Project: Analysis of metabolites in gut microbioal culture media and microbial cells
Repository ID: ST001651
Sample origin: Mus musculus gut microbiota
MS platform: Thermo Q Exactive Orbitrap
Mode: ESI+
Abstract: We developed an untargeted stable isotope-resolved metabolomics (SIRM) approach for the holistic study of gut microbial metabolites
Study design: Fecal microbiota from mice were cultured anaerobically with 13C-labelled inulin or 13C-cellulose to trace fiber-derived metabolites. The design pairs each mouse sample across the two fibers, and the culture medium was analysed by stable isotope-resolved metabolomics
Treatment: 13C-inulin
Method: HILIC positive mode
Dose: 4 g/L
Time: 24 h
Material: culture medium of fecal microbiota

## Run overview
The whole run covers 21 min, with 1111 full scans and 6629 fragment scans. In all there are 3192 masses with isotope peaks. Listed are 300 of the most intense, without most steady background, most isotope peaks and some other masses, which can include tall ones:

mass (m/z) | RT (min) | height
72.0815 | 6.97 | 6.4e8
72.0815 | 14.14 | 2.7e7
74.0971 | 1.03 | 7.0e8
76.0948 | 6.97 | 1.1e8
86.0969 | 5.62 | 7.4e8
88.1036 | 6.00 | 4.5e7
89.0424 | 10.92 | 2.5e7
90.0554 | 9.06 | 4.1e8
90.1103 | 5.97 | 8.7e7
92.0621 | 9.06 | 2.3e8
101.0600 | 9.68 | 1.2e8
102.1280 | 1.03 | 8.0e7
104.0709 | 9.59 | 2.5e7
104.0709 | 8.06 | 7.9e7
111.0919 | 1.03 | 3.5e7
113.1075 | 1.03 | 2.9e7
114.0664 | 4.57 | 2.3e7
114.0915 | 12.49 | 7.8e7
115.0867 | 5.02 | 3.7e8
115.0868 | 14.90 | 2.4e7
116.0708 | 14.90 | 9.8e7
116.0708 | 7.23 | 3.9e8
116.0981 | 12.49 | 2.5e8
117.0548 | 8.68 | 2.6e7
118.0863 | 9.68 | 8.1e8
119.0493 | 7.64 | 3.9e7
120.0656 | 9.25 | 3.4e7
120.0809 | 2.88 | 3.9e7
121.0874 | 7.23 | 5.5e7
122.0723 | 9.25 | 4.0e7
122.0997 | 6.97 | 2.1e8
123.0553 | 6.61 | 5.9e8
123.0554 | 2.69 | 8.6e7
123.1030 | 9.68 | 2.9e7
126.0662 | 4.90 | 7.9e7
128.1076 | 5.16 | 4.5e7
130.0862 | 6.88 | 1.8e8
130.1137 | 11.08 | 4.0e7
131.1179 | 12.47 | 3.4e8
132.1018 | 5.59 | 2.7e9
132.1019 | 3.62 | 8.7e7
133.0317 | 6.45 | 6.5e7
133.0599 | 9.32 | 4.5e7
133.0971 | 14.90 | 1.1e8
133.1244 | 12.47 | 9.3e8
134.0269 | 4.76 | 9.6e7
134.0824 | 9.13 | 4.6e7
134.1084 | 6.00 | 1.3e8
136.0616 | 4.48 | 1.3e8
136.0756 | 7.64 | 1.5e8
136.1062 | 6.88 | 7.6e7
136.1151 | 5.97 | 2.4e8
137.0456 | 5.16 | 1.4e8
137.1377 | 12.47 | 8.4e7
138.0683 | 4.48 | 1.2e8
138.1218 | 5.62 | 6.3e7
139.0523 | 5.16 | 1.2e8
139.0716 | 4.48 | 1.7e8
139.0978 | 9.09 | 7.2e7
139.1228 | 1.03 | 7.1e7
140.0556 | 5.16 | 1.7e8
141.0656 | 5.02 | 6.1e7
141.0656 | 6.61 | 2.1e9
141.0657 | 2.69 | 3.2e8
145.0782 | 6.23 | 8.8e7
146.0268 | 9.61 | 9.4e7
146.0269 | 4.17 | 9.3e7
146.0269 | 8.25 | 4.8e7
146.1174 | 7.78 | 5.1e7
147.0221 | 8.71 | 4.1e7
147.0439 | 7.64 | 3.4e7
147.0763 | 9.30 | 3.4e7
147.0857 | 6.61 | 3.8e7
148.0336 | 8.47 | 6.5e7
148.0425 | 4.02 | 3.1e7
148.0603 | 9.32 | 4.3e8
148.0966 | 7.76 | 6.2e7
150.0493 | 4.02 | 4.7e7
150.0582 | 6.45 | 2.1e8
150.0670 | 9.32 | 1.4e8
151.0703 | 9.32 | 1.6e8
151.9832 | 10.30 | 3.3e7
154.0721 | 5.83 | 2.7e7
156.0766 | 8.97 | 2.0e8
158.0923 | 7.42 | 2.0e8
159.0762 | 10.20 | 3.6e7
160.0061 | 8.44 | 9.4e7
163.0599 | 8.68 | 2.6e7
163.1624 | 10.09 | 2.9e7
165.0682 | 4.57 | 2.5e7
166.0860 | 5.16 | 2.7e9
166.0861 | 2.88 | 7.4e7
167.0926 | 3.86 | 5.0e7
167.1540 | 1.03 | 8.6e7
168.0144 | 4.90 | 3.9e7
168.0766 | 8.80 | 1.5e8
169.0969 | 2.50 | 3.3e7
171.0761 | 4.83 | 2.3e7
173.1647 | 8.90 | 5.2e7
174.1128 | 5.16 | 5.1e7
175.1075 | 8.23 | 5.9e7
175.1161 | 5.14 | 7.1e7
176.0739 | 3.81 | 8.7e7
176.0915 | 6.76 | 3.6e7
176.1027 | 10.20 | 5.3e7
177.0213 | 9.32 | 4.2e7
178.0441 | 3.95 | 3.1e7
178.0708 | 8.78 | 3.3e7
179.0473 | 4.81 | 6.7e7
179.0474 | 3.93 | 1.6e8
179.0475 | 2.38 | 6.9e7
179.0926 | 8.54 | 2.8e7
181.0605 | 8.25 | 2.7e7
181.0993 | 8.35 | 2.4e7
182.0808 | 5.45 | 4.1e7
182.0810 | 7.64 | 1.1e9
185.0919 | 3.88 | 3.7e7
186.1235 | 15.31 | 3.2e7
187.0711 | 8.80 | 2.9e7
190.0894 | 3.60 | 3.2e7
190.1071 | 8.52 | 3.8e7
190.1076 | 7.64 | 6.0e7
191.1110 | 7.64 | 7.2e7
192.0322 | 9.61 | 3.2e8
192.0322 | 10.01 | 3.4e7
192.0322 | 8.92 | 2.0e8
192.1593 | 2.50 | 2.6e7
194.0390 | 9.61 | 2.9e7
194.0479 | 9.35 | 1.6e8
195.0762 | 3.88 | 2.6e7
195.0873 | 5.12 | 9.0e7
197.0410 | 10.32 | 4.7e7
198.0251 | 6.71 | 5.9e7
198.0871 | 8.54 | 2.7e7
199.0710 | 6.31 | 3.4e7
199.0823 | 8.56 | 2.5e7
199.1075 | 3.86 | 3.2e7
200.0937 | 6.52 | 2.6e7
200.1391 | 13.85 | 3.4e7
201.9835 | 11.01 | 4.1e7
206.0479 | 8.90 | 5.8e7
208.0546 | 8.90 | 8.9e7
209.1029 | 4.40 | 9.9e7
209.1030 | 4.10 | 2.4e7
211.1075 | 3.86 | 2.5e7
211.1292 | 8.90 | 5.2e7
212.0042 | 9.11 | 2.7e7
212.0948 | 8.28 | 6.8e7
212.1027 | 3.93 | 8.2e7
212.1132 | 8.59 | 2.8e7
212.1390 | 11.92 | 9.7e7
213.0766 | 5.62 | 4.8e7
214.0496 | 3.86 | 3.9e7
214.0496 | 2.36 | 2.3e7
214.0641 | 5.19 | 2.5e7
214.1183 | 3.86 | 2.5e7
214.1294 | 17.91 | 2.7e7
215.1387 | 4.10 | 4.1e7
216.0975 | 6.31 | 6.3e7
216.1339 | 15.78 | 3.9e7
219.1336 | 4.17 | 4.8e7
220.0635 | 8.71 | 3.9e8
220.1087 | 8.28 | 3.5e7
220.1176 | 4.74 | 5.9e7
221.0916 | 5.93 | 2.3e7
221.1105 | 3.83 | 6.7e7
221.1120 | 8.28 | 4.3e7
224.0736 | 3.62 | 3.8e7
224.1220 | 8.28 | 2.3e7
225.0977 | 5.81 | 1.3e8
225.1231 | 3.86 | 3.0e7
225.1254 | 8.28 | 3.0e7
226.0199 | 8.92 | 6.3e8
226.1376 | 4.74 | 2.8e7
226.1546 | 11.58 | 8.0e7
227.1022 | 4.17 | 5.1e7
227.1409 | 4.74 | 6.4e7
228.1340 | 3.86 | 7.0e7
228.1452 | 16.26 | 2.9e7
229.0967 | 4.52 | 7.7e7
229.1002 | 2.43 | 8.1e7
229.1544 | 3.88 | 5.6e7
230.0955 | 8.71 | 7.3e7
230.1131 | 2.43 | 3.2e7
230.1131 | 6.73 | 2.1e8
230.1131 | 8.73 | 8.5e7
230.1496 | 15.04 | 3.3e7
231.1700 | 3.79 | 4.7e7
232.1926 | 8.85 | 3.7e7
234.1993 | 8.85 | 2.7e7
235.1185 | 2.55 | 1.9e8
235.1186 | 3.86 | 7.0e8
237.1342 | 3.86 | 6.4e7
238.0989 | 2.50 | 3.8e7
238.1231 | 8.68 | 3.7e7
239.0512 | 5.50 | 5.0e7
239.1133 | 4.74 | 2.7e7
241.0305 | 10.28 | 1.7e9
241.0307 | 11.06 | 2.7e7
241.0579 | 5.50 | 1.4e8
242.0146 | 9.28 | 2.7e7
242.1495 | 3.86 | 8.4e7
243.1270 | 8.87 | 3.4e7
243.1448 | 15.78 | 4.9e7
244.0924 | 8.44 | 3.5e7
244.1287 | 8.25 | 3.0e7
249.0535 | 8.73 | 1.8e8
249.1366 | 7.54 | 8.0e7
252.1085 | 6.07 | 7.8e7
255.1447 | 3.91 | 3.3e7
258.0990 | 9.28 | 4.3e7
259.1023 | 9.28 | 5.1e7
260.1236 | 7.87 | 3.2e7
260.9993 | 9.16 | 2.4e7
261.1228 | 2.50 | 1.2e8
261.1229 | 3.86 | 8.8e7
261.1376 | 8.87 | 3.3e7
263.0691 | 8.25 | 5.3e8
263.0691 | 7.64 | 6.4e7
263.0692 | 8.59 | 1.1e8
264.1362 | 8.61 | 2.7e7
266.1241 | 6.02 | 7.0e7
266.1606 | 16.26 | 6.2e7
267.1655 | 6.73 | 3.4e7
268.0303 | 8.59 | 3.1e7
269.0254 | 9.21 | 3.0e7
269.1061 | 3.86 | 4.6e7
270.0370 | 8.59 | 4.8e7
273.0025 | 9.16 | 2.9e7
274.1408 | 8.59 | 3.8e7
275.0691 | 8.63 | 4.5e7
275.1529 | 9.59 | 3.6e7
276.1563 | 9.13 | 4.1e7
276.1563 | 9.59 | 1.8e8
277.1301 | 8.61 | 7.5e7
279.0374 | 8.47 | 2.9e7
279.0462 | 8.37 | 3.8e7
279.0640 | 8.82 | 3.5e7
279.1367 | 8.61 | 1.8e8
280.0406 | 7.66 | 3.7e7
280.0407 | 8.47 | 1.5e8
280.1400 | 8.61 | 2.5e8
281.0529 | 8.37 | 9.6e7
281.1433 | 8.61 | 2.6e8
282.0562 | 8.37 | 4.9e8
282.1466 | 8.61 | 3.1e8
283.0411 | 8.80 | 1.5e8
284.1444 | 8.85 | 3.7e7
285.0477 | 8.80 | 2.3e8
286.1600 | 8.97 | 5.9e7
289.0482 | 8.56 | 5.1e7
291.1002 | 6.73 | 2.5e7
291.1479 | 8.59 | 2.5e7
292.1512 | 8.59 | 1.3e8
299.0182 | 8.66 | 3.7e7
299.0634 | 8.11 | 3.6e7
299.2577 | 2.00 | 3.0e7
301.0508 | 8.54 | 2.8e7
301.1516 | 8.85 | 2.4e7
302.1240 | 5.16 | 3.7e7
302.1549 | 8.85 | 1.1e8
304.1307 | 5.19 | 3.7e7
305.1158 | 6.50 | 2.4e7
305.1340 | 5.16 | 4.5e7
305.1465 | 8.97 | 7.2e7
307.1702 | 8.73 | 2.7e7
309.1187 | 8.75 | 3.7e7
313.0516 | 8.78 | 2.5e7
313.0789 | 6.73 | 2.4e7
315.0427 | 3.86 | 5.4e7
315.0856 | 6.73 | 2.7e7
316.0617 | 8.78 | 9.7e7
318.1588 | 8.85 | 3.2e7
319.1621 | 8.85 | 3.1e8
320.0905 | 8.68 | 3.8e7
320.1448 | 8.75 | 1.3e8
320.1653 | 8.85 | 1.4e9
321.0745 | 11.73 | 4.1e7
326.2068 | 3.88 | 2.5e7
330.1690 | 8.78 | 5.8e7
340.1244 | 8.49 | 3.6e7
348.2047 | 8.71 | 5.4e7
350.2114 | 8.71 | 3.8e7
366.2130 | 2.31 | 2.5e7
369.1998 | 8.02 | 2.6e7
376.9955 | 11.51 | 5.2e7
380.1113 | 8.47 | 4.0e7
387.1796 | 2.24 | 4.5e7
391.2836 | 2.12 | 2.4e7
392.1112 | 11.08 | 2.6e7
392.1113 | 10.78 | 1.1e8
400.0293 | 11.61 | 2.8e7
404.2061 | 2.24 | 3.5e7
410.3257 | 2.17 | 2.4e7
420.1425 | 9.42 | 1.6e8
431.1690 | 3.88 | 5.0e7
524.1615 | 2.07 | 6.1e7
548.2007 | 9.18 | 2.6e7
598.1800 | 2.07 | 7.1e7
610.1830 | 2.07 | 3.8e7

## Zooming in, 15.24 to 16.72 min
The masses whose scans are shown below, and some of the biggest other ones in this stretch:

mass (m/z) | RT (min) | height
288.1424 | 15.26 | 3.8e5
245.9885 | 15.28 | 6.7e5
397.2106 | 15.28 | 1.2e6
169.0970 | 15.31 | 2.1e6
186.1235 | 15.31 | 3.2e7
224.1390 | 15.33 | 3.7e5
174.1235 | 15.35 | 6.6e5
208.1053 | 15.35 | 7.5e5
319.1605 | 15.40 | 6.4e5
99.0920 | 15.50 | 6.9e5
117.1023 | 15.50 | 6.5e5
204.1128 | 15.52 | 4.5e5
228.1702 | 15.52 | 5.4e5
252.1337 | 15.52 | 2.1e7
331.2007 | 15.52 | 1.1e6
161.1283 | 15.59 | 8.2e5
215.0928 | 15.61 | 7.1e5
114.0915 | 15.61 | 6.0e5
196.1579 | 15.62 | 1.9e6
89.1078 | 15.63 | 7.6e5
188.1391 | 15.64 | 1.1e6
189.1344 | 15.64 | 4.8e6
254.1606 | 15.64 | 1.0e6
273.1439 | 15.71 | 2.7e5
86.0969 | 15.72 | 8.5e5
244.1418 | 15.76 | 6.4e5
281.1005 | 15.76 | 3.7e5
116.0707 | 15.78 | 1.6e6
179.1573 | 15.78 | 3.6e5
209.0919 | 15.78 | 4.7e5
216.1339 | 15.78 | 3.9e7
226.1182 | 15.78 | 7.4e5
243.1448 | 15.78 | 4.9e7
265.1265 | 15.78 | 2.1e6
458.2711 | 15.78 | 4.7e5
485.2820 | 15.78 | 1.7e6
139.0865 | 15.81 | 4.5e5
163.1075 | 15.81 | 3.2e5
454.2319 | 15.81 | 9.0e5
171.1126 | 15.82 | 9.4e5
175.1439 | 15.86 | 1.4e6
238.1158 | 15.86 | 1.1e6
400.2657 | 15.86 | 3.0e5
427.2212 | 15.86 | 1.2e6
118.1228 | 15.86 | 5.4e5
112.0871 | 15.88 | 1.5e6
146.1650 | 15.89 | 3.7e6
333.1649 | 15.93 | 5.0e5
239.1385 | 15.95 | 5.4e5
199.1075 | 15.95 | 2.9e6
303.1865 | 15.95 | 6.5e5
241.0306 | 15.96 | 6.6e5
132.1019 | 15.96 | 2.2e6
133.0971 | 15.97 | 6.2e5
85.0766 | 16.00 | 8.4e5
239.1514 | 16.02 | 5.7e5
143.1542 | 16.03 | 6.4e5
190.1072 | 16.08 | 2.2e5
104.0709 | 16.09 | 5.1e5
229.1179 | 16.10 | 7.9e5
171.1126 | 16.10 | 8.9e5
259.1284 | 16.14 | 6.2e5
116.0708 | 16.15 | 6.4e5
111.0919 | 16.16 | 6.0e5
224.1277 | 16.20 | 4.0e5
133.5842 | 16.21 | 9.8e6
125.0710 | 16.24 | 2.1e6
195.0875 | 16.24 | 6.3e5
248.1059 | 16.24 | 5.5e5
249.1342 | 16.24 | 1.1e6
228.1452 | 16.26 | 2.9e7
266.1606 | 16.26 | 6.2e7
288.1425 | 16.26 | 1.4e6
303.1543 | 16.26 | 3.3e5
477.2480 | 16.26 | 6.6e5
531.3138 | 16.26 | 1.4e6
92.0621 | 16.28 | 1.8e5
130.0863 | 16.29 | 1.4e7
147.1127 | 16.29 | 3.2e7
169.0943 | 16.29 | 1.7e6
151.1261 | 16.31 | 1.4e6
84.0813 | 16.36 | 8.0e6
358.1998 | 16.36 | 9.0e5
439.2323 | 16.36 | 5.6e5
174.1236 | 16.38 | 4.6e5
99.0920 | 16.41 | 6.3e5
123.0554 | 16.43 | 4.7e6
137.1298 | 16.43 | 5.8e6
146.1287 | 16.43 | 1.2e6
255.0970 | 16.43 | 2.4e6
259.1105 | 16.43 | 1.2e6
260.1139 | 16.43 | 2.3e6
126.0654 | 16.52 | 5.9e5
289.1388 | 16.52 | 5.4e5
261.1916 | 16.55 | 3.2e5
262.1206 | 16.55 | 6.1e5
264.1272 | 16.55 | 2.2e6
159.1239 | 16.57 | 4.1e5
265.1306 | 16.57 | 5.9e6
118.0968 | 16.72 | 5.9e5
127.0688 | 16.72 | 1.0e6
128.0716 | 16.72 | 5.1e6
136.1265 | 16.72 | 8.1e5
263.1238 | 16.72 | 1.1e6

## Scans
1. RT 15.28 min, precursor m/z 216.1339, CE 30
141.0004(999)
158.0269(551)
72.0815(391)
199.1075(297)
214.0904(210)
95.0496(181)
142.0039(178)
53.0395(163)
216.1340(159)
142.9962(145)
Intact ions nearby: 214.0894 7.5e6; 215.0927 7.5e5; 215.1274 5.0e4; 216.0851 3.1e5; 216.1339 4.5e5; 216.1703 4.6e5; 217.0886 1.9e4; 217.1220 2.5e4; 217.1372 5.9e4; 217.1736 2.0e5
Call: Composition C9H18N3O3+; not identified further. Much of the strong signal is not assigned to this ion. The spectrum may be mixed.

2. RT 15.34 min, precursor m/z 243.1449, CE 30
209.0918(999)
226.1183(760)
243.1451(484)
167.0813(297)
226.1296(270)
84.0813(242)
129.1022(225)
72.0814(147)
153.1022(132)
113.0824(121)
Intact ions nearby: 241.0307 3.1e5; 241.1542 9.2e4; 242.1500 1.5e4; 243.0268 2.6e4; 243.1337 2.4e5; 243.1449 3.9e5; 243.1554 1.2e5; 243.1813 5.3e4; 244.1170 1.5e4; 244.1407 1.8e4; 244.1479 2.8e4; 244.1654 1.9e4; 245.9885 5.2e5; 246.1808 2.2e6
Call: Composition C10H19N4O3+; not identified further. (p = 0.97) Likely class: Carboxylic acids and derivatives. A better scan would help confirm this. The spectrum may be mixed.
Fragment ions:
  243.1451 = C10H19N4O3+ precursor
  226.1183 = C10H16N3O3+
  167.0813 = C8H11N2O2+
  153.1022 = C8H13N2O+
  129.1022 = C6H13N2O+
  113.0824 = C4H9N4+
  84.0813 = C5H10N+
  72.0814 = C4H10N+
Ranked candidates for C10H18N4O3 [M+H]+:
  2-amino-N-(2-oxoazepan-3-yl)butanediamide, NC(=O)CC(N)C(=O)NC1CCCCNC1=O (26%)
  none of these (74%)

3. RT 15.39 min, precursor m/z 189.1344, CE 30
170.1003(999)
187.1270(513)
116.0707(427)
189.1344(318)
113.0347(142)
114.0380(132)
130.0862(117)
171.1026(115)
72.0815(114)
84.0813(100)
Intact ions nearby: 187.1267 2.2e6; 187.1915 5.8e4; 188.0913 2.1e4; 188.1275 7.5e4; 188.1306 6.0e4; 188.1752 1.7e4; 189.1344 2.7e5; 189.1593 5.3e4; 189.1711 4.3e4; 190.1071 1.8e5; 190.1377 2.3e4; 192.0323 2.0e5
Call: C7H17N4O2+; most likely C7H16N4O2 as [M+H]+. No structure assigned. Much of the strong signal is not assigned to this ion.

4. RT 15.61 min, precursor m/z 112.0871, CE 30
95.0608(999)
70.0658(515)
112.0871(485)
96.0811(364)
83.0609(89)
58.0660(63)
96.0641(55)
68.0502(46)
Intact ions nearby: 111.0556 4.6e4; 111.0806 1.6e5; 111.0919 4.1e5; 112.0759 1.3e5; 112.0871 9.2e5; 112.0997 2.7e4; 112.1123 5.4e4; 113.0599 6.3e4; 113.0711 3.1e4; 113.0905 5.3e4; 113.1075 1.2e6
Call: [M+H]+ of C5H9N3, probably Histamine, NCCc1c[nH]cn1. (p = 0.79).
Fragment ions:
  112.0871 = C5H10N3+ precursor
  95.0608 = C5H7N2+
  83.0609 = C4H7N2+
  70.0658 = C4H8N+
  68.0502 = C4H6N+
  58.0660 = C3H8N+
Ranked candidates for C5H9N3 [M+H]+:
  Histamine, NCCc1c[nH]cn1 (79%)
  none of these (21%)

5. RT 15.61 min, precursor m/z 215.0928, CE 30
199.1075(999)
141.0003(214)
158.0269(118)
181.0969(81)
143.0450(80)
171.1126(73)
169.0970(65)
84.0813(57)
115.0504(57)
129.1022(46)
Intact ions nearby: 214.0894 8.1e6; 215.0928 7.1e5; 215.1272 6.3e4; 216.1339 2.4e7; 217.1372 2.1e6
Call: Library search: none. Formula: undetermined. Fragments with one fitting formula: 84.0813 C5H10N+.

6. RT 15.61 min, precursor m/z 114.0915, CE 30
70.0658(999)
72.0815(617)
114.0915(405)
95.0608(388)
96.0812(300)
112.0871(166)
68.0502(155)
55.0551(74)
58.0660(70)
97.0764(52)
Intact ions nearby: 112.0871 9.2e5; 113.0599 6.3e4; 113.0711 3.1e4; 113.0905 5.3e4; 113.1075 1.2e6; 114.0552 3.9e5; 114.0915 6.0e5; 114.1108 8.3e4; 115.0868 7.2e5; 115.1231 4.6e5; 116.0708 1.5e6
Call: C6H12NO+; most likely C6H11NO as [M+H]+. No structure assigned. (p = 0.75).
Fragment ions:
  114.0915 = C6H12NO+ precursor
  96.0812 = C6H10N+
  72.0815 = C4H10N+
  70.0658 = C4H8N+
  68.0502 = C4H6N+
  58.0660 = C3H8N+
  55.0551 = C4H7+

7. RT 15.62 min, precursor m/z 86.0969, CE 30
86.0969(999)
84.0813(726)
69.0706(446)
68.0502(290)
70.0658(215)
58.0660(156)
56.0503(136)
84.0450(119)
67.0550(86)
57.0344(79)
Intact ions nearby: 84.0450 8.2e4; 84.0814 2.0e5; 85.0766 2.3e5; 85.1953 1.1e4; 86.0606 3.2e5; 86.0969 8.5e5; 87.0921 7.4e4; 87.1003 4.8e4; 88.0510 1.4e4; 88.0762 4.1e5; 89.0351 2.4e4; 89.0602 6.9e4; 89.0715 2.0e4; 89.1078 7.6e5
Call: C5H12N+; most likely C5H11N as [M+H]+. No structure assigned.

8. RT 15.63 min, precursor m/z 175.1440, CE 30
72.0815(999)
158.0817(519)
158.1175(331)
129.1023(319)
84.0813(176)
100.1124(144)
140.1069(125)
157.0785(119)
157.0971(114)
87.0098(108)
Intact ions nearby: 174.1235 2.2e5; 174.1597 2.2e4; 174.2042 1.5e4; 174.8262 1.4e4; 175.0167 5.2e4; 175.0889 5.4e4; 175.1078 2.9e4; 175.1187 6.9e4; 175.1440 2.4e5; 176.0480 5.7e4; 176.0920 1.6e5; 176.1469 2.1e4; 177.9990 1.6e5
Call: C8H19N2O2+; most likely C8H18N2O2 as [M+H]+. No structure assigned. (p = 0.87).
Fragment ions:
  158.1175 = C8H16NO2+
  140.1069 = C8H14NO+
  129.1023 = C6H13N2O+
  100.1124 = C6H14N+
  84.0813 = C5H10N+
  72.0815 = C4H10N+

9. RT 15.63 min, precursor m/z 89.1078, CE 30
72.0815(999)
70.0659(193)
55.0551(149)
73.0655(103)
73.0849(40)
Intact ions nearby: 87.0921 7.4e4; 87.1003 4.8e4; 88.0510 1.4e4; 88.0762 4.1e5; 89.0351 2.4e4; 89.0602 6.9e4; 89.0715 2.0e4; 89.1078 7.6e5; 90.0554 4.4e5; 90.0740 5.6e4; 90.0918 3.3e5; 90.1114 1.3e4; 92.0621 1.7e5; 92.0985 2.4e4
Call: C4H13N2+; most likely C4H12N2 as [M+H]+. No structure assigned. (p = 0.89). Likely class: Organonitrogen compounds.
Fragment ions:
  72.0815 = C4H10N+
Ranked candidates for C4H12N2 [M+H]+:
  Putrescine, NCCCCN (24%)
  none of these (76%)

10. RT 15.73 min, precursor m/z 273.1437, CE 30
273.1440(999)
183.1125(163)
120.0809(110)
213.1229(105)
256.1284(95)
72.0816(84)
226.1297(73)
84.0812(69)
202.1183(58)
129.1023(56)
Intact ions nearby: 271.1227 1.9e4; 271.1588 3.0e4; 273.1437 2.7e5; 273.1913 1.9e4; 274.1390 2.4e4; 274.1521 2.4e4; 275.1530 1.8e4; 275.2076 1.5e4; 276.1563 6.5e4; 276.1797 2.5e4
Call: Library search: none. Formula candidates: C12H21N2O5+ 0.62. Top candidate: [M+H]+ of C12H20N2O5. Under C12H21N2O5+: assigned product ions: 213.1229 C10H17N2O3+, 183.1125 C9H15N2O2+, 129.1023 C6H13N2O+, 120.0809 C8H10N+, 84.0812 C5H10N+, 72.0816 C4H10N+. Precursor loses C2H4O2 to 213.1229.

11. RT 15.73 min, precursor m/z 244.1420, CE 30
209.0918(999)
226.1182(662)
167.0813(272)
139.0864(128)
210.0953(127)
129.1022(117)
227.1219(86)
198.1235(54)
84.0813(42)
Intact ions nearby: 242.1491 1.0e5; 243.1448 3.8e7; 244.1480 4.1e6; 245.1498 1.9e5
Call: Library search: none. Formula: undetermined. Fragments with one fitting formula: 139.0864 C7H11N2O+, 129.1022 C6H13N2O+. The spectrum may be mixed.

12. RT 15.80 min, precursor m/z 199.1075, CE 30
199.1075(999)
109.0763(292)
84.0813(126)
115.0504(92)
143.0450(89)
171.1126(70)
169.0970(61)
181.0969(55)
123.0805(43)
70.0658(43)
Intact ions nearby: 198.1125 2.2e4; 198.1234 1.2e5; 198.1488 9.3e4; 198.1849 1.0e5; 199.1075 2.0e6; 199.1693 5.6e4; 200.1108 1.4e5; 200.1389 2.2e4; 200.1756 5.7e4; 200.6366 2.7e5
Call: Composition C9H15N2O3+; not identified further. (p = 0.98).
Fragment ions:
  199.1075 = C9H15N2O3+ precursor
  181.0969 = C9H13N2O2+
  171.1126 = C8H15N2O2+
  169.0970 = C8H13N2O2+
  143.0450 = C5H7N2O3+
  123.0805 = C8H11O+
  115.0504 = C4H7N2O2+
  109.0763 = C6H9N2+
  84.0813 = C5H10N+
  70.0658 = C4H8N+

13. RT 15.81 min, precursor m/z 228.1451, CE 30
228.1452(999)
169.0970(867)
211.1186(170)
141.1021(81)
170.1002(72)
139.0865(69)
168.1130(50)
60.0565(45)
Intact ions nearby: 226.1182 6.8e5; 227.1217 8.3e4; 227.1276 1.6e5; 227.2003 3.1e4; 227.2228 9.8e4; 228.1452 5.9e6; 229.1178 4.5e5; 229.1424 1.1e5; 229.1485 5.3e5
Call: C9H18N5O2+; most likely C9H17N5O2 as [M+H]+. No structure assigned. (p = 0.98). Likely class: Carboxylic acids and derivatives.
Fragment ions:
  228.1452 = C9H18N5O2+ precursor
  211.1186 = C9H15N4O2+
  169.0970 = C8H13N2O2+
  168.1130 = C8H14N3O+
  141.1021 = C7H13N2O+
  139.0865 = C7H11N2O+

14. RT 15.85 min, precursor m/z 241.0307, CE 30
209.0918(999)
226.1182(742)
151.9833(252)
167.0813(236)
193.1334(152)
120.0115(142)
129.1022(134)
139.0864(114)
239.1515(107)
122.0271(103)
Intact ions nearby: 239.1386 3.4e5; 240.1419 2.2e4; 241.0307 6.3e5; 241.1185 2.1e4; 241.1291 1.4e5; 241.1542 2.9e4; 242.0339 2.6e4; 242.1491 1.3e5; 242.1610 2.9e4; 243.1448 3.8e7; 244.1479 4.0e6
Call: Composition C6H13N2O4S2+; not identified further. Much of the strong signal is not assigned to this ion.

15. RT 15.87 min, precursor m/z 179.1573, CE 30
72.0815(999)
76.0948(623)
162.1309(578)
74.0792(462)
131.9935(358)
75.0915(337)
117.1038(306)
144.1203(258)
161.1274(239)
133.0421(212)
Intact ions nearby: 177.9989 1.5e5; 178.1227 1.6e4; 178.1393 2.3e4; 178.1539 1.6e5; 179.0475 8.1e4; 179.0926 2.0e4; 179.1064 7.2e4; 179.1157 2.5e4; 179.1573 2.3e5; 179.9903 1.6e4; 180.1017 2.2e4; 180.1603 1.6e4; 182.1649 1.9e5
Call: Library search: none. Formula: undetermined. Precursor loses NH3 to 162.1309, H2O + NH3 to 144.1203. Fragments with one fitting formula: 75.0915 C3H11N2+.

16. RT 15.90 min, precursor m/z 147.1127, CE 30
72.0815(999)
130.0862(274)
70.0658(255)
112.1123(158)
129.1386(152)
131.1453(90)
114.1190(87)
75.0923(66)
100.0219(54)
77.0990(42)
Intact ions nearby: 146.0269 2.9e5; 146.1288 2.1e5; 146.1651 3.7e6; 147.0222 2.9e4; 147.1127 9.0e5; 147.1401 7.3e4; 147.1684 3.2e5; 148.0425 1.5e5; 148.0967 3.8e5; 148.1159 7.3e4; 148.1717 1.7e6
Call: Composition C6H15N2O2+; not identified further. (p = 1.00).
Fragment ions:
  130.0862 = C6H12NO2+
  75.0923 = C3H11N2+
  72.0815 = C4H10N+
  70.0658 = C4H8N+

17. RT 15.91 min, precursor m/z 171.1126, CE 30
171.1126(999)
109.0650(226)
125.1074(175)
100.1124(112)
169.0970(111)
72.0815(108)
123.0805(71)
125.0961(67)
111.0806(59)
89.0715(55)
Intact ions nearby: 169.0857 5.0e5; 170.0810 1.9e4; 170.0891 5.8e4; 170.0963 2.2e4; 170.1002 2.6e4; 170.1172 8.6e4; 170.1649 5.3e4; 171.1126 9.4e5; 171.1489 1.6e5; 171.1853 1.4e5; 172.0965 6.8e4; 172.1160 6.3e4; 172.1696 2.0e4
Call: Composition C8H15N2O2+; not identified further. (p = 0.99).
Fragment ions:
  171.1126 = C8H15N2O2+ precursor
  125.1074 = C7H13N2+
  111.0806 = C7H11O+
  109.0650 = C7H9O+
  100.1124 = C6H14N+
  89.0715 = C3H9N2O+
  72.0815 = C4H10N+

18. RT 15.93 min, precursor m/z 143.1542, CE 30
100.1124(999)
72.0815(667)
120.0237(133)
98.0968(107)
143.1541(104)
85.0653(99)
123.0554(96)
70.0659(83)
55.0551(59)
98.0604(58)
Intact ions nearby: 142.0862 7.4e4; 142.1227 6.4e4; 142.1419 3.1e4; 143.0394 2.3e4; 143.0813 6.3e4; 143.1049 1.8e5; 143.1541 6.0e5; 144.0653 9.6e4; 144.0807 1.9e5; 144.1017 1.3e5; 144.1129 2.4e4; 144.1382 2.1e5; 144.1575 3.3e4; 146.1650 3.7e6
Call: Composition C8H19N2+; not identified further. (p = 0.99).
Fragment ions:
  143.1541 = C8H19N2+ precursor
  100.1124 = C6H14N+
  98.0968 = C6H12N+
  72.0815 = C4H10N+
  70.0659 = C4H8N+
  55.0551 = C4H7+

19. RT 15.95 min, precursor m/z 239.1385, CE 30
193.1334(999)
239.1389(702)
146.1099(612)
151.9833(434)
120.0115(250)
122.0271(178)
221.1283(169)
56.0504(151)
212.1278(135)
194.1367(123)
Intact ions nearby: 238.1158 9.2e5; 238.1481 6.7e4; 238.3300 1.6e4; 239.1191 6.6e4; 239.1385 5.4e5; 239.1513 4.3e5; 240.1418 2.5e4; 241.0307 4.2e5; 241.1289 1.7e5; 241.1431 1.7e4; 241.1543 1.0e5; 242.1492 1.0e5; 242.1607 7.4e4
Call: Ion formula probably C12H19N2O3+. The call may need more than this one scan. (p = 0.83).
Fragment ions:
  239.1389 = C12H19N2O3+ precursor
  221.1283 = C12H17N2O2+
  212.1278 = C11H18NO3+
  193.1334 = C11H17N2O+
  146.1099 = C11H14+•
  56.0504 = C3H6N+

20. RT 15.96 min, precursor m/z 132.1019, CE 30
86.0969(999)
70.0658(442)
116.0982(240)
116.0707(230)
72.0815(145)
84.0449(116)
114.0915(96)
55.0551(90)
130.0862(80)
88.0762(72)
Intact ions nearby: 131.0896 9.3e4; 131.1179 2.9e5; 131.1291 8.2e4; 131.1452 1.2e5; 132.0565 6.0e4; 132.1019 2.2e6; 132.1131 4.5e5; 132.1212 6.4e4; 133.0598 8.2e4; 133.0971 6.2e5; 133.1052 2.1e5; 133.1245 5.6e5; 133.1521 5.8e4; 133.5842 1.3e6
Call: C6H14NO2+; most likely C6H13NO2 as [M+H]+. No structure assigned. (p = 1.00).
Fragment ions:
  116.0707 = C5H10NO2+
  114.0915 = C6H12NO+
  88.0762 = C4H10NO+
  86.0969 = C5H12N+
  84.0449 = C4H6NO+
  72.0815 = C4H10N+
  70.0658 = C4H8N+
  55.0551 = C4H7+
Ranked candidates for C6H13NO2 [M+H]+:
  Leucine, CC(C)CC(N)C(=O)O (16%)
  Isoleucine, CCC(C)C(N)C(=O)O (7%)
  N-Methylvaline, CNC(C(=O)O)C(C)C (5%)
  none of these (72%)

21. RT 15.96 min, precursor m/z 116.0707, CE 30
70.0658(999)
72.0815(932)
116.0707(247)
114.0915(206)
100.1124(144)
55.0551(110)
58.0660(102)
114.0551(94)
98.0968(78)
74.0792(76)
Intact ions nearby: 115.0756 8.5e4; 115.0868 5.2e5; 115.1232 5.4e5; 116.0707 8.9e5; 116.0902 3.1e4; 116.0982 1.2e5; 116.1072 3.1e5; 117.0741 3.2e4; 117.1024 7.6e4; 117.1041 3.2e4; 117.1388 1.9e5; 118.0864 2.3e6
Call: C5H10NO2+; most likely C5H9NO2 as [M+H]+. No structure assigned. (p = 0.93). Likely class: Carboxylic acids and derivatives.
Fragment ions:
  116.0707 = C5H10NO2+ precursor
  72.0815 = C4H10N+
  70.0658 = C4H8N+
  58.0660 = C3H8N+
  55.0551 = C4H7+
Ranked candidates for C5H9NO2 [M+H]+:
  Proline, O=C(O)C1CCCN1 (16%)
  2-imino-3-methylbutanoic acid, CC(C)C(=N)C(=O)O (4%)
  2-(prop-1-enylamino)acetic acid, CC=CNCC(=O)O (3%)
  none of these (77%)

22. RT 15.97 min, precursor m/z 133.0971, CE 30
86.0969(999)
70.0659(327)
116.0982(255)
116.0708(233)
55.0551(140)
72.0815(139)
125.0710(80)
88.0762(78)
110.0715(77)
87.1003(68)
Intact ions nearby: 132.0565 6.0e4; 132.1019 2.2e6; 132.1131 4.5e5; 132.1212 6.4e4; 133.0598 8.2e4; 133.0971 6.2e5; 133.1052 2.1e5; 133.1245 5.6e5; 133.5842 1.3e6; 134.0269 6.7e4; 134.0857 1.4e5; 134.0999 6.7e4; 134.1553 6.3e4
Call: Composition C5H13N2O2+; not identified further. The spectrum may be mixed.

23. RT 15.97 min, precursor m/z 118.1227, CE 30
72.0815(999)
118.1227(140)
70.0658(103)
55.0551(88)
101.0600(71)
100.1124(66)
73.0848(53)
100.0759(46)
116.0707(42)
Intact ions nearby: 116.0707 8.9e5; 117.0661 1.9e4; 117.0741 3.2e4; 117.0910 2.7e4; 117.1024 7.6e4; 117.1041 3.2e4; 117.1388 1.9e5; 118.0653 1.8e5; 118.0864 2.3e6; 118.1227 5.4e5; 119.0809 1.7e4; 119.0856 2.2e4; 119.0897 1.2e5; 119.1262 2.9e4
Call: C6H16NO+; most likely C6H15NO as [M+H]+. No structure assigned. (p = 0.94). Likely class: Organonitrogen compounds.
Fragment ions:
  118.1227 = C6H16NO+ precursor
  100.1124 = C6H14N+
  72.0815 = C4H10N+
  70.0658 = C4H8N+
  55.0551 = C4H7+
Ranked candidates for C6H15NO [M+H]+:
  N,N-Diethylethanolamine, CCN(CC)CCO (29%)
  none of these (71%)

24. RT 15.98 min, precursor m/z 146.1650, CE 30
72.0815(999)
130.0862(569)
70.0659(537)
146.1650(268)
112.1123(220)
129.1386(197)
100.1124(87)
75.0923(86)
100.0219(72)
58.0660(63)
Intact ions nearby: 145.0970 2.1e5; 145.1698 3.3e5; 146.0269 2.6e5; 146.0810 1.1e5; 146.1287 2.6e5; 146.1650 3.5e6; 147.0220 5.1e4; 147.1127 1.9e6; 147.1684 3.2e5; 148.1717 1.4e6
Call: C7H20N3+; most likely C7H19N3 as [M+H]+. No structure assigned. (p = 0.97). Likely class: Organonitrogen compounds.
Fragment ions:
  146.1650 = C7H20N3+ precursor
  129.1386 = C7H17N2+
  100.1124 = C6H14N+
  75.0923 = C3H11N2+
  72.0815 = C4H10N+
  70.0659 = C4H8N+
  58.0660 = C3H8N+
Ranked candidates for C7H19N3 [M+H]+:
  spermidine, NCCCCNCCCN (43%)
  none of these (57%)

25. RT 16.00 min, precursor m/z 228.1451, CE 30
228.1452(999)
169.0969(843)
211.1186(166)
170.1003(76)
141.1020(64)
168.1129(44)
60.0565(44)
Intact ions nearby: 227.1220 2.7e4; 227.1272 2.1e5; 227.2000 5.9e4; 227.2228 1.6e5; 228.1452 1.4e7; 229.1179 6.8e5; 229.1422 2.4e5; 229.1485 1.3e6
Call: C9H18N5O2+; most likely C9H17N5O2 as [M+H]+. No structure assigned. (p = 0.99). Likely class: Carboxylic acids and derivatives.
Fragment ions:
  228.1452 = C9H18N5O2+ precursor
  211.1186 = C9H15N4O2+
  169.0969 = C8H13N2O2+
  168.1129 = C8H14N3O+
  141.1020 = C7H13N2O+
Ranked candidates for C9H17N5O2 [M+H]+:
  CC1NC(=O)C(CCCNC(=N)N)NC1=O (in silico) (15%)
  CCN1C(=O)NC(=O)C1CCCN=C(N)N (3%)
  none of these (82%)

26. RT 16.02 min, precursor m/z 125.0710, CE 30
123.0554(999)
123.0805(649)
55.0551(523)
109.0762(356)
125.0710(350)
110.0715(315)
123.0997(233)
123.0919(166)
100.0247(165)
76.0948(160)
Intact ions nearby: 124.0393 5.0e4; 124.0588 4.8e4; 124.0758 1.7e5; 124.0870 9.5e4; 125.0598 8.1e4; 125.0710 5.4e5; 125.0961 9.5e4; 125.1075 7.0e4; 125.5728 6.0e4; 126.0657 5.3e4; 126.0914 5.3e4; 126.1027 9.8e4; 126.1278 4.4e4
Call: Ion formula probably C6H9N2O+. The call may need more than this one scan.

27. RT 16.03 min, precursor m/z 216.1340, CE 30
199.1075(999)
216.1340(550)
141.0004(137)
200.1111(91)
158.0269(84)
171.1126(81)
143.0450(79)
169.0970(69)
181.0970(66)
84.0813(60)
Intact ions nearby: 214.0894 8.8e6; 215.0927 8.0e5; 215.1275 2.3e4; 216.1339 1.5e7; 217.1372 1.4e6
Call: Composition C9H18N3O3+; not identified further. (p = 0.99). Likely class: Carboxylic acids and derivatives.
Fragment ions:
  216.1340 = C9H18N3O3+ precursor
  199.1075 = C9H15N2O3+
  181.0970 = C9H13N2O2+
  171.1126 = C8H15N2O2+
  169.0970 = C8H13N2O2+
  143.0450 = C5H7N2O3+
  84.0813 = C5H10N+

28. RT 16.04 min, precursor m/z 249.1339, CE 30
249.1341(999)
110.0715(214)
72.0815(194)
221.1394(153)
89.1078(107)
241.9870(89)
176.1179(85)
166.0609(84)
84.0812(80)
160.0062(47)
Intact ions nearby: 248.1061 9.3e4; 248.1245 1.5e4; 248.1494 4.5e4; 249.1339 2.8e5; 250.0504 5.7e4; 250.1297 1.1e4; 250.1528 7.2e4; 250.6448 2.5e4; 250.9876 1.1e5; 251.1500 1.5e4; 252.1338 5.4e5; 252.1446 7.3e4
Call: Composition C12H17N4O2+; not identified further. (p = 0.96).
Fragment ions:
  249.1341 = C12H17N4O2+ precursor
  176.1179 = C10H14N3+
  166.0609 = C7H8N3O2+
  110.0715 = C5H8N3+
  89.1078 = C4H13N2+
  84.0812 = C5H10N+
  72.0815 = C4H10N+

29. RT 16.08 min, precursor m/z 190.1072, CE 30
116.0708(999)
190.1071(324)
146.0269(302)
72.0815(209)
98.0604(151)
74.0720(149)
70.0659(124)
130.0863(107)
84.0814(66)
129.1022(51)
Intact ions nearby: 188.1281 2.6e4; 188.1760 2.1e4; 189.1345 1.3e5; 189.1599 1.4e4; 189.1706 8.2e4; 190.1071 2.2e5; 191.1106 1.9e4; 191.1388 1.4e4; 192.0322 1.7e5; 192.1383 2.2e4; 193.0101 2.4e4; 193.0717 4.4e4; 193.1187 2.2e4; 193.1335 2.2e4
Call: Composition C8H16NO4+; not identified further. (p = 1.00). Likely class: Carboxylic acids and derivatives.
Fragment ions:
  190.1071 = C8H16NO4+ precursor
  130.0863 = C6H12NO2+
  116.0708 = C5H10NO2+
  98.0604 = C5H8NO+
  84.0814 = C5H10N+
  72.0815 = C4H10N+
  70.0659 = C4H8N+

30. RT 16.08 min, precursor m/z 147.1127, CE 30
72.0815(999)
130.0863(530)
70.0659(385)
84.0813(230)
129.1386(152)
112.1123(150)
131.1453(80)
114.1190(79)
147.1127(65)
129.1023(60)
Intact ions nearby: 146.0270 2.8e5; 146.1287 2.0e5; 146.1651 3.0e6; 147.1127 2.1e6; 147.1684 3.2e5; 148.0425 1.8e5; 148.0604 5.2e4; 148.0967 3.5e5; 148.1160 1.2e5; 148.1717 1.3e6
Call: Composition C6H15N2O2+; not identified further. (p = 1.00).
Fragment ions:
  147.1127 = C6H15N2O2+ precursor
  130.0863 = C6H12NO2+
  129.1023 = C6H13N2O+
  84.0813 = C5H10N+
  72.0815 = C4H10N+
  70.0659 = C4H8N+

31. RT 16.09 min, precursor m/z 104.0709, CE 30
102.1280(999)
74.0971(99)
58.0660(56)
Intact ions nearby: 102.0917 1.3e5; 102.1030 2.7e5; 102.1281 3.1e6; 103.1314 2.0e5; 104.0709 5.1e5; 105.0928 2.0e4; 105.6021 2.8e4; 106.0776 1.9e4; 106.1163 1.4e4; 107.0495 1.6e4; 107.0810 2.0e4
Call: Ion formula probably C4H10NO2+. Much of the strong signal is not assigned to this ion.

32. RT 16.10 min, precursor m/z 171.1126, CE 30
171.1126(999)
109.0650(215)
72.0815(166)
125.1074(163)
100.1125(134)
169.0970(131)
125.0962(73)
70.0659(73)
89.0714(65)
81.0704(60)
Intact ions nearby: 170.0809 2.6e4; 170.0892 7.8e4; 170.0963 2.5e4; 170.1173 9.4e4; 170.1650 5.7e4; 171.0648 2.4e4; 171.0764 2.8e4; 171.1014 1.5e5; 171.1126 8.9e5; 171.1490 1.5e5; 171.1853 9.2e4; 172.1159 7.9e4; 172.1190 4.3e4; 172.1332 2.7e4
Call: Composition C8H15N2O2+; not identified further. (p = 0.99).
Fragment ions:
  171.1126 = C8H15N2O2+ precursor
  125.1074 = C7H13N2+
  109.0650 = C7H9O+
  100.1125 = C6H14N+
  89.0714 = C3H9N2O+
  81.0704 = C6H9+
  72.0815 = C4H10N+
  70.0659 = C4H8N+

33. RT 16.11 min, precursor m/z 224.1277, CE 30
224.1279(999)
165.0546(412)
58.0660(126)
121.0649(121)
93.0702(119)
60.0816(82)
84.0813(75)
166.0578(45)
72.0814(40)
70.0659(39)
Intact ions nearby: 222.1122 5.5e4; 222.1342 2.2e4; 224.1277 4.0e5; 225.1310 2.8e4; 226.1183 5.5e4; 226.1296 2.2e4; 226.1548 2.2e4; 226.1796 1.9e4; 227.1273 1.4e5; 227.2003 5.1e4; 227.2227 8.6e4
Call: Composition C12H18NO3+; not identified further. (p = 0.99).
Fragment ions:
  224.1279 = C12H18NO3+ precursor
  165.0546 = C9H9O3+
  121.0649 = C8H9O+
  93.0702 = C7H9+
  84.0813 = C5H10N+
  72.0814 = C4H10N+
  70.0659 = C4H8N+
  60.0816 = C3H10N+
  58.0660 = C3H8N+

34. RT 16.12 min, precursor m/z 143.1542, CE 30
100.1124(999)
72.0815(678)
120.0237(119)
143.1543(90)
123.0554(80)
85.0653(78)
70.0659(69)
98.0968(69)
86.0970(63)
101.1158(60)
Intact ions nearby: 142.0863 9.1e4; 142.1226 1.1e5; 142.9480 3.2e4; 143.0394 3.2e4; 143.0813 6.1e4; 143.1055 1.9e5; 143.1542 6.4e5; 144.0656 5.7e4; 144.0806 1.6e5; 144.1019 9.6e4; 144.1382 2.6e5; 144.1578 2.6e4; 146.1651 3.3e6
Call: Composition C8H19N2+; not identified further. (p = 0.99).
Fragment ions:
  143.1543 = C8H19N2+ precursor
  100.1124 = C6H14N+
  98.0968 = C6H12N+
  86.0970 = C5H12N+
  72.0815 = C4H10N+
  70.0659 = C4H8N+

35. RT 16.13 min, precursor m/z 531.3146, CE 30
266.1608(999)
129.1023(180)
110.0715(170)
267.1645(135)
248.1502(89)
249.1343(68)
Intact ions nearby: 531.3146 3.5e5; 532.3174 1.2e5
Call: Composition C24H39N10O4+; not identified further. (p = 0.92). Likely class: Carboxylic acids and derivatives. This ion alone may not settle the call.
Fragment ions:
  266.1608 = C12H20N5O2+
  249.1343 = C12H17N4O2+
  248.1502 = C12H18N5O+
  129.1023 = C6H13N2O+
  110.0715 = C5H8N3+

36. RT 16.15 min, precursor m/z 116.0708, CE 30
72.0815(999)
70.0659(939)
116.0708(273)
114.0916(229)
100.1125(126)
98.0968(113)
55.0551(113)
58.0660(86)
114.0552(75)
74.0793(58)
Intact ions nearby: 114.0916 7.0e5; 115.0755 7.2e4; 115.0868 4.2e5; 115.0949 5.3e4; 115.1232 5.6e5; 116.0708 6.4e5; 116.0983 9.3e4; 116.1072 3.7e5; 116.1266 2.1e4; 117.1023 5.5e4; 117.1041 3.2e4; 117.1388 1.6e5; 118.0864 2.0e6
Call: C5H10NO2+; most likely C5H9NO2 as [M+H]+. No structure assigned. (p = 0.95).
Fragment ions:
  116.0708 = C5H10NO2+ precursor
  72.0815 = C4H10N+
  70.0659 = C4H8N+
  58.0660 = C3H8N+
  55.0551 = C4H7+
Ranked candidates for C5H9NO2 [M+H]+:
  Proline, O=C(O)C1CCCN1 (6%)
  2-(prop-1-enylamino)acetic acid, CC=CNCC(=O)O (4%)
  none of these (90%)

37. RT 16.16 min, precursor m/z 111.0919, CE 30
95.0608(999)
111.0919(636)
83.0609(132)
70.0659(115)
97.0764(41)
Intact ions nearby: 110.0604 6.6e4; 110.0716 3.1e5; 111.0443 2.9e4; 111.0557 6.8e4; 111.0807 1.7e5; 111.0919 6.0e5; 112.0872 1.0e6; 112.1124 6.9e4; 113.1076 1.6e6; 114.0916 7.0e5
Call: Composition C6H11N2+; not identified further. (p = 1.00).
Fragment ions:
  111.0919 = C6H11N2+ precursor
  97.0764 = C5H9N2+
  95.0608 = C5H7N2+
  83.0609 = C4H7N2+
  70.0659 = C4H8N+

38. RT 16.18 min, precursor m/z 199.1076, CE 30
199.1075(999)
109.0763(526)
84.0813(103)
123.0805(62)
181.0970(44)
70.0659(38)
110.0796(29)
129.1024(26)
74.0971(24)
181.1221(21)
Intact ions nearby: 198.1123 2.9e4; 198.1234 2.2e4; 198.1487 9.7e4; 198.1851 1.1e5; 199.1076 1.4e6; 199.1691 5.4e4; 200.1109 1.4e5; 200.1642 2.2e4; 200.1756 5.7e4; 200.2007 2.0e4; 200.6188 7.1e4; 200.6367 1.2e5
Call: Composition C9H15N2O3+; not identified further. (p = 0.99).
Fragment ions:
  199.1075 = C9H15N2O3+ precursor
  181.0970 = C9H13N2O2+
  129.1024 = C6H13N2O+
  123.0805 = C8H11O+
  109.0763 = C6H9N2+
  84.0813 = C5H10N+
  74.0971 = C4H12N+
  70.0659 = C4H8N+

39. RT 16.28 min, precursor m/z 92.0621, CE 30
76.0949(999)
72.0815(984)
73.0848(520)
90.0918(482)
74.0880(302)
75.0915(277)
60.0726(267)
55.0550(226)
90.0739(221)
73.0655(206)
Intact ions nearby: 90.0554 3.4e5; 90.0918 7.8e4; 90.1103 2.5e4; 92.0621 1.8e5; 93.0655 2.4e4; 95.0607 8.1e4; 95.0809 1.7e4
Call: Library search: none. Formula: undetermined.

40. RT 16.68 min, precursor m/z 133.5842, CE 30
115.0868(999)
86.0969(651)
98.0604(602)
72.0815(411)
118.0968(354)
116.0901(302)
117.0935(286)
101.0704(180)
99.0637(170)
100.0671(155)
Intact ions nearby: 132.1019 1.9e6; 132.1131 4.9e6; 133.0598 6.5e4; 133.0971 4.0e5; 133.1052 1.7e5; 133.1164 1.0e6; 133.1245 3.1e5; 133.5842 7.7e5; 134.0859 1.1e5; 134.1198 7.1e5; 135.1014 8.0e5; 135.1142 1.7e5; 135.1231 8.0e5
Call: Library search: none. Formula: undetermined. The spectrum may be mixed.

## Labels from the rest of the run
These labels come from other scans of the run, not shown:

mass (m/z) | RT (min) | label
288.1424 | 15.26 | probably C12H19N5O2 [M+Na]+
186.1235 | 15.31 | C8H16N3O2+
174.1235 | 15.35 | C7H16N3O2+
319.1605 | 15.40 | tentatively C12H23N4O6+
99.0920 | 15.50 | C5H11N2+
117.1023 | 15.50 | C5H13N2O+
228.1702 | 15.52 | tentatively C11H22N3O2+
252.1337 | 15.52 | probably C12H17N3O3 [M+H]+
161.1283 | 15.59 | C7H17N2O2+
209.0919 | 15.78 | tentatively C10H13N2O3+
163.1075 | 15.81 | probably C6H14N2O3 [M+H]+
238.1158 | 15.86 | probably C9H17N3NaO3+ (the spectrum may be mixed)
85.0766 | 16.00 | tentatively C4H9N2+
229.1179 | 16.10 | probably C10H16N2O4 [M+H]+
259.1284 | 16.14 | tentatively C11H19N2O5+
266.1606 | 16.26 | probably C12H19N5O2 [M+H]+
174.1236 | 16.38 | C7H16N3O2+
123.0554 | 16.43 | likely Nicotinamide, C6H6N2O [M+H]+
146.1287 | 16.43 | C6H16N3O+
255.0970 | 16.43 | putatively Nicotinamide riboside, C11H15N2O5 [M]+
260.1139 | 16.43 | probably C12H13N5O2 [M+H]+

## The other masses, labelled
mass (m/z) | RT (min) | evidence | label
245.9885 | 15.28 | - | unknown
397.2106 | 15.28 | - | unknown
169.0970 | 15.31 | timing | probably [M+H-NH3]+ of the molecule that gives 186.1235 (C8H15N3O2)
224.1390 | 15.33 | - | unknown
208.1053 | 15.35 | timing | probably [M+Na]+ of the molecule that gives 186.1235 (C8H15N3O2)
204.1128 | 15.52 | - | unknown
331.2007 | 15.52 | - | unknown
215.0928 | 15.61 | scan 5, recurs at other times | unknown (perhaps background, or a peak's tail)
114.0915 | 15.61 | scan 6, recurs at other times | probably C6H11NO [M+H]+ (perhaps background, or a peak's tail)
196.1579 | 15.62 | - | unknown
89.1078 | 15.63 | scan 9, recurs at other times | probably C4H12N2 [M+H]+ (perhaps background, or a peak's tail)
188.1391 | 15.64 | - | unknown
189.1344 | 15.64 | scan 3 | probably C7H16N4O2 [M+H]+ (the spectrum may be mixed)
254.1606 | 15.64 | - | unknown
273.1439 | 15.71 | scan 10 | unknown
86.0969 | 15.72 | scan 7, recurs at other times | probably C5H11N [M+H]+ (perhaps background, or a peak's tail)
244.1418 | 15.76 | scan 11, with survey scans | probably an isotope peak of 243.1448
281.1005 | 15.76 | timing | probably [M+K]+ of the molecule that gives 243.1448 (C10H18N4O3)
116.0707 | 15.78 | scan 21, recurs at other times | probably C5H9NO2 [M+H]+ (perhaps background, or a peak's tail)
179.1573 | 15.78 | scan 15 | unknown
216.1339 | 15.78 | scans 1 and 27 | probably C9H18N3O3+ (the spectrum may be mixed)
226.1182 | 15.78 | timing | probably [M+H-NH3]+ of the molecule that gives 243.1448 (C10H18N4O3)
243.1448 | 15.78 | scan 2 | probably C10H19N4O3+ (the spectrum may be mixed), which with 265.1265, 281.1005, 485.2820 and 226.1182 fits [M+H]+ of C10H18N4O3
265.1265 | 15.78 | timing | probably [M+Na]+ of the molecule that gives 243.1448 (C10H18N4O3)
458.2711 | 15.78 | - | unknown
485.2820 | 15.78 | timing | probably [2M+H]+ of the molecule that gives 243.1448 (C10H18N4O3)
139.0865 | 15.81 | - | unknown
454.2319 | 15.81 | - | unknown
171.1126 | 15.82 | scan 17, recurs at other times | C8H15N2O2+ (perhaps background, or a peak's tail)
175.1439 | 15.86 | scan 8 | probably C8H18N2O2 [M+H]+
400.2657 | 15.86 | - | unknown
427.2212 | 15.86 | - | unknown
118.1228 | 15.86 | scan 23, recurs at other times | probably C6H15NO [M+H]+ (perhaps background, or a peak's tail)
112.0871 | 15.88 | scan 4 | likely Histamine, C5H9N3 [M+H]+
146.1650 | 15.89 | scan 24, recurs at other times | probably C7H19N3 [M+H]+ (perhaps background, or a peak's tail)
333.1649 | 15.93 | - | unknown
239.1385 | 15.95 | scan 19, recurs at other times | tentatively C12H19N2O3+ (perhaps background, or a peak's tail)
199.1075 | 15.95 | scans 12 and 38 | C9H15N2O3+
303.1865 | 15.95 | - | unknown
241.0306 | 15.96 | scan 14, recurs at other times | probably C6H13N2O4S2+ (the spectrum may be mixed) (perhaps background, or a peak's tail)
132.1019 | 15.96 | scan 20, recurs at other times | probably C6H13NO2 [M+H]+ (perhaps background, or a peak's tail)
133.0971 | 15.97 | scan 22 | probably C5H13N2O2+ (the spectrum may be mixed)
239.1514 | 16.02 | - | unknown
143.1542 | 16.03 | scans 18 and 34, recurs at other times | C8H19N2+ (perhaps background, or a peak's tail)
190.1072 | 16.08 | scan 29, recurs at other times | C8H16NO4+ (perhaps background, or a peak's tail)
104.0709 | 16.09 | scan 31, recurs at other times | tentatively C4H10NO2+ (the spectrum may be mixed) (perhaps background, or a peak's tail)
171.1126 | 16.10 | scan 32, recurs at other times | C8H15N2O2+ (perhaps background, or a peak's tail)
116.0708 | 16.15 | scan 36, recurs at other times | probably C5H9NO2 [M+H]+ (perhaps background, or a peak's tail)
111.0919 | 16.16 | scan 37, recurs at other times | C6H11N2+ (perhaps background, or a peak's tail)
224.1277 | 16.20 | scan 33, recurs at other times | C12H18NO3+ (perhaps background, or a peak's tail)
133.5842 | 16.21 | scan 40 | unknown
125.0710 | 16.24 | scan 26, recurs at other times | tentatively C6H9N2O+ (perhaps background, or a peak's tail)
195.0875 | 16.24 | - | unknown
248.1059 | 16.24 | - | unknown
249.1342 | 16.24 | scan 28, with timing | probably [M+H-NH3]+ of the molecule that gives 266.1606 (C12H19N5O2)
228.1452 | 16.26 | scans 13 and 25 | probably C9H17N5O2 [M+H]+
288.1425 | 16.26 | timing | probably [M+Na]+ of the molecule that gives 266.1606 (C12H19N5O2)
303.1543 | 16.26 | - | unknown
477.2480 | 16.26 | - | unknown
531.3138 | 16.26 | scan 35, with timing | probably [2M+H]+ of the molecule that gives 266.1606 (C12H19N5O2)
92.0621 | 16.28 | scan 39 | unknown
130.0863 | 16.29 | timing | probably [M+H-NH3]+ of the molecule that gives 147.1127 (C6H14N2O2)
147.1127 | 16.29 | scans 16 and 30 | C6H15N2O2+, which with 169.0943 and 130.0863 fits [M+H]+ of C6H14N2O2
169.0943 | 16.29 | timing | probably [M+Na]+ of the molecule that gives 147.1127 (C6H14N2O2)
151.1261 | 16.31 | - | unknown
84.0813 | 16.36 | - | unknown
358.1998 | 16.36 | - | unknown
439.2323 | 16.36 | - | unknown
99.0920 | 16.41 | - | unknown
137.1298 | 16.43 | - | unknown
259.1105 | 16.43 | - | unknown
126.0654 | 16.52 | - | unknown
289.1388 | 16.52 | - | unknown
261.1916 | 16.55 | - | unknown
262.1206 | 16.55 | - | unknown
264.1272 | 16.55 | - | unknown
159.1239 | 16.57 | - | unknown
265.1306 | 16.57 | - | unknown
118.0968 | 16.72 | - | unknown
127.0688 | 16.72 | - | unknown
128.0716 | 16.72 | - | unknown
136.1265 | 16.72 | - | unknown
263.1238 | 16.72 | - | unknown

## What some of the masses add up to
- At 15.31 min, 3 masses probably come from one molecule, C8H15N3O2: 186.1235 [M+H]+, 208.1053 [M+Na]+ and 169.0970 [M+H-NH3]+.
- At 15.78 min, 5 masses probably come from one molecule, C10H18N4O3: 243.1448 [M+H]+, 265.1265 [M+Na]+, 281.1005 [M+K]+, 485.2820 [2M+H]+ and 226.1182 [M+H-NH3]+.
- At 16.26 min, 4 masses probably come from one molecule, C12H19N5O2: 266.1606 [M+H]+, 288.1425 [M+Na]+, 531.3138 [2M+H]+ and 249.1342 [M+H-NH3]+.
- At 16.29 min, 3 masses probably come from one molecule, C6H14N2O2: 147.1127 [M+H]+, 169.0943 [M+Na]+ and 130.0863 [M+H-NH3]+.